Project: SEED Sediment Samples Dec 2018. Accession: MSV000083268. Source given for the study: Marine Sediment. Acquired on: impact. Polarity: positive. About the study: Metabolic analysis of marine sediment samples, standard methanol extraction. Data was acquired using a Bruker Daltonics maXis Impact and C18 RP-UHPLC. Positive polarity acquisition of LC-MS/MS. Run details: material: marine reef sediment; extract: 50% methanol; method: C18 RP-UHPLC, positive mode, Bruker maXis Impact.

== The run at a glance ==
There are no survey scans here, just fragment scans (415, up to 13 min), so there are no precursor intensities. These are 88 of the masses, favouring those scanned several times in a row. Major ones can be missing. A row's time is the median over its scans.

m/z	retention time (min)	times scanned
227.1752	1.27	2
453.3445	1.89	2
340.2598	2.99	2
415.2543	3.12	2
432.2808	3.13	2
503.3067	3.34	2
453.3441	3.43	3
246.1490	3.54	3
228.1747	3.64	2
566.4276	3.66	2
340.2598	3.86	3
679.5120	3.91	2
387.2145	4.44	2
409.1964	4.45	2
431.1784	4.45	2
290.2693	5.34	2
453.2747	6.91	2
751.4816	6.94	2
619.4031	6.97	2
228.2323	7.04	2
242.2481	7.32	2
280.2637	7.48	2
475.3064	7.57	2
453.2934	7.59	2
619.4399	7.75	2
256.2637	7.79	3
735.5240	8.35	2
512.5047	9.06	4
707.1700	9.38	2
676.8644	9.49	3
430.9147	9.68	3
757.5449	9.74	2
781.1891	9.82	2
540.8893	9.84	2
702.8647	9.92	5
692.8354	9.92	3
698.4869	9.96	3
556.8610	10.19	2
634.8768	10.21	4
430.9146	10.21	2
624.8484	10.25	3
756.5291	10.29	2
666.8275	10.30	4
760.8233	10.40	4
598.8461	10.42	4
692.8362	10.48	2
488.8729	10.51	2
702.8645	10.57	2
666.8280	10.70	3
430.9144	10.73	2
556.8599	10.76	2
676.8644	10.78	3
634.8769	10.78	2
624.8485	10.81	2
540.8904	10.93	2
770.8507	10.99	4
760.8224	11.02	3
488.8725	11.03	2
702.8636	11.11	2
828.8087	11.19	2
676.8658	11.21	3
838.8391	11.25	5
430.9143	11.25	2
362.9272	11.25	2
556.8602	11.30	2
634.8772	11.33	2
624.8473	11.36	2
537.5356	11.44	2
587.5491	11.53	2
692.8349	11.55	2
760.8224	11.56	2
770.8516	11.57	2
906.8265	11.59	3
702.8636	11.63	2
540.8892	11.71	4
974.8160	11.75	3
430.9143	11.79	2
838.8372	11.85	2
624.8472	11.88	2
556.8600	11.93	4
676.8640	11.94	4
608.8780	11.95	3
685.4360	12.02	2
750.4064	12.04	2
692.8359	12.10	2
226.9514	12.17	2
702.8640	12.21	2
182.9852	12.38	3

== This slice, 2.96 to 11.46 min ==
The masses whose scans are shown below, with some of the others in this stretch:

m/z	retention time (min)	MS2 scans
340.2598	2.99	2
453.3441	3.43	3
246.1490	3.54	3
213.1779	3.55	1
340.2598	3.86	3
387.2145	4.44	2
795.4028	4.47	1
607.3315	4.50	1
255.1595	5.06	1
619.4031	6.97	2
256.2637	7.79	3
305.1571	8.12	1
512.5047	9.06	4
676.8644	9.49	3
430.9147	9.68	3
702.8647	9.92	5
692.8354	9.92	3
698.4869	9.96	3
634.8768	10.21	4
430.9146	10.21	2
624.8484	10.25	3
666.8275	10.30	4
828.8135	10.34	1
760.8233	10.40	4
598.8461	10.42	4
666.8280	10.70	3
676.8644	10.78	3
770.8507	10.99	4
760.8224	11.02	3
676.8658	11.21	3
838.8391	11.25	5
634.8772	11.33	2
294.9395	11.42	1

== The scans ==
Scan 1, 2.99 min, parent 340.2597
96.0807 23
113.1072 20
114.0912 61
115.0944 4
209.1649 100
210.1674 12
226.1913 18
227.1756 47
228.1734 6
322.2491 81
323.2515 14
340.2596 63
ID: Likely O=C1CCCCCNC(=O)CCCCCNC(=O)CCCCCN1 (C18H33N3O3, [M+H]+).
Peaks:
340.2596: C18H34N3O3+ precursor
322.2491: C18H32N3O2+ (loss of H2O)
227.1756: C12H23N2O2+
226.1913: C12H24N3O+
209.1649: C12H21N2O+
114.0912: C6H12NO+
113.1072: C6H13N2+
96.0807: C6H10N+
Possible structures for C18H33N3O3 [M+H]+ (probability):
O=C1CCCCCNC(=O)CCCCCNC(=O)CCCCCN1 0.74
something else 0.26

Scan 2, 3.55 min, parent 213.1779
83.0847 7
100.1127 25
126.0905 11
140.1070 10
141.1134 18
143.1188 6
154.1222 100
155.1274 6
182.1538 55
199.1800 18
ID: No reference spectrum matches. Formula: undetermined.

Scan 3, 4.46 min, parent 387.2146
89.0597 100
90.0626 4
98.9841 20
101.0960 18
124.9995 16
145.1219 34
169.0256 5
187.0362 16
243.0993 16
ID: Likely bis[2-(2-butoxyethoxy)ethyl] hydrogen phosphate, CCCCOCCOCCOP(=O)(O)OCCOCCOCCCC (C16H35O8P, [M+H]+).
Peaks:
243.0993: C8H20O6P+ from *OP(=O)(O)OCCOCCOCCCC
187.0362: C4H12O6P+
169.0256: C4H10O5P+
145.1219: C8H17O2+ from *CCOCCOCCCC
124.9995: C2H6O4P+
101.0960: C6H13O+ from *CCOCCCC
98.9841: H4O4P+
89.0597: C4H9O2+
Possible structures for C16H35O8P [M+H]+ (probability):
bis[2-(2-butoxyethoxy)ethyl] hydrogen phosphate, CCCCOCCOCCOP(=O)(O)OCCOCCOCCCC 0.70
something else 0.30

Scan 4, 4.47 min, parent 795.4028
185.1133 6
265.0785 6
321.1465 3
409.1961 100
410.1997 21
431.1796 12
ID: Comes out with scan 3, and together they fit one molecule, C16H35O8P, as [M+H]+ there and [2M+Na]+ here. So this ion is probably C32H70NaO16P2+.

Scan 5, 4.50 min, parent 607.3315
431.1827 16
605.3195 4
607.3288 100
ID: Best ion formula, uncertain: C27H52NaO13+. A better scan would help confirm this.

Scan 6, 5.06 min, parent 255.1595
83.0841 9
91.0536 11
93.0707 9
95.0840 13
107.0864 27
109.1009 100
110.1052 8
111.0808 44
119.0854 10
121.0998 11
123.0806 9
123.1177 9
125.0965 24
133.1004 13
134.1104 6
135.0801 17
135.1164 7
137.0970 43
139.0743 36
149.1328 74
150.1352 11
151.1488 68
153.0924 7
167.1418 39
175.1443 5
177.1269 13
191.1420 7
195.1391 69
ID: Likely formula C14H22O4 ([M+H]+, ion C14H23O4+). A better scan would help confirm this.
Peaks:
191.1420: C13H19O+ (loss of CH2O2 + H2O)
177.1269: C12H17O+ (loss of C2H6O3)
167.1418: C11H19O+ (loss of C3H4O3)
151.1488: C11H19+
149.1328: C11H17+
139.0743: C8H11O2+
135.1164: C10H15+
135.0801: C9H11O+
133.1004: C10H13+
125.0965: C8H13O+
123.0806: C8H11O+
119.0854: C9H11+
111.0808: C7H11O+
109.1009: C8H13+
93.0707: C7H9+
91.0536: C7H7+

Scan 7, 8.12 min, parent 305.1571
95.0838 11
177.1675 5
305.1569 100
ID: Best ion formula, uncertain: C18H25O2S+. A better scan would help confirm this.

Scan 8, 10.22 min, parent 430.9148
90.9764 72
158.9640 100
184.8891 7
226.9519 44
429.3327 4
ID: Likely salt cluster ion.

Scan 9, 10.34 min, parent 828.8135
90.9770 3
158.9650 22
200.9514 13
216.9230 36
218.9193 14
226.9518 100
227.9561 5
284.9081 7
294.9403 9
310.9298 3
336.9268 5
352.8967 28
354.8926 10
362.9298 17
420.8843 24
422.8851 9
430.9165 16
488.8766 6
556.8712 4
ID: Likely salt cluster ion: C11H11O22ClNa13+.

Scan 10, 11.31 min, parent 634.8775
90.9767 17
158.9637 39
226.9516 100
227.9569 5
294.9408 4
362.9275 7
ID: Likely salt cluster ion.

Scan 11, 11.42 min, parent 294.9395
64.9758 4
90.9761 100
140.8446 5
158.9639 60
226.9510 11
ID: Likely salt cluster ion.

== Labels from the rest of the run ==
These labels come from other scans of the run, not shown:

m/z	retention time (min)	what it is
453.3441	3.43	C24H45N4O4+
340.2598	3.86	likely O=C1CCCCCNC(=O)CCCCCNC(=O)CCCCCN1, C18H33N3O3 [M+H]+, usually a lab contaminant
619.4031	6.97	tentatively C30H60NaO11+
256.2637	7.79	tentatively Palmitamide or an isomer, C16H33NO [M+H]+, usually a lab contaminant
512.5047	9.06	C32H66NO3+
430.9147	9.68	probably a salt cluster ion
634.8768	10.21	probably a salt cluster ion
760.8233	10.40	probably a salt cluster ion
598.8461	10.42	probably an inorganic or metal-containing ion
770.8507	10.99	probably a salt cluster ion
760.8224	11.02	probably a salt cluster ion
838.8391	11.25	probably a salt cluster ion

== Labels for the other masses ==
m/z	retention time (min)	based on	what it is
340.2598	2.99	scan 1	likely O=C1CCCCCNC(=O)CCCCCNC(=O)CCCCCN1, C18H33N3O3 [M+H]+, usually a lab contaminant
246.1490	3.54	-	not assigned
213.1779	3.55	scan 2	not assigned
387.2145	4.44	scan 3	likely bis[2-(2-butoxyethoxy)ethyl] hydrogen phosphate, C16H35O8P [M+H]+, usually a lab contaminant
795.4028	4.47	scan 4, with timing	probably [2M+Na]+ of the molecule that gives 387.2145 (C16H35O8P), usually a lab contaminant
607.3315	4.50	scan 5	tentatively C27H52NaO13+
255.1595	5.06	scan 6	probably C14H22O4 [M+H]+
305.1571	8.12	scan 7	tentatively C18H25O2S+
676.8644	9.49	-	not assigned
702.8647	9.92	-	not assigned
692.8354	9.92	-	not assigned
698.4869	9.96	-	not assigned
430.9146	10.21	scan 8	probably a salt cluster ion
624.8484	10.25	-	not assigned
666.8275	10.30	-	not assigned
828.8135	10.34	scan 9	probably a salt cluster ion
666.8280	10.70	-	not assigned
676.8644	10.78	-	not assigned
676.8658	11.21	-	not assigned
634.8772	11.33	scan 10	probably a salt cluster ion
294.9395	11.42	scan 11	probably a salt cluster ion

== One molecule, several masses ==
- At 4.44 min, 2 masses probably come from one molecule, likely bis[2-(2-butoxyethoxy)ethyl] hydrogen phosphate (C16H35O8P), usually a lab contaminant: 387.2145 [M+H]+ and 795.4028 [2M+Na]+.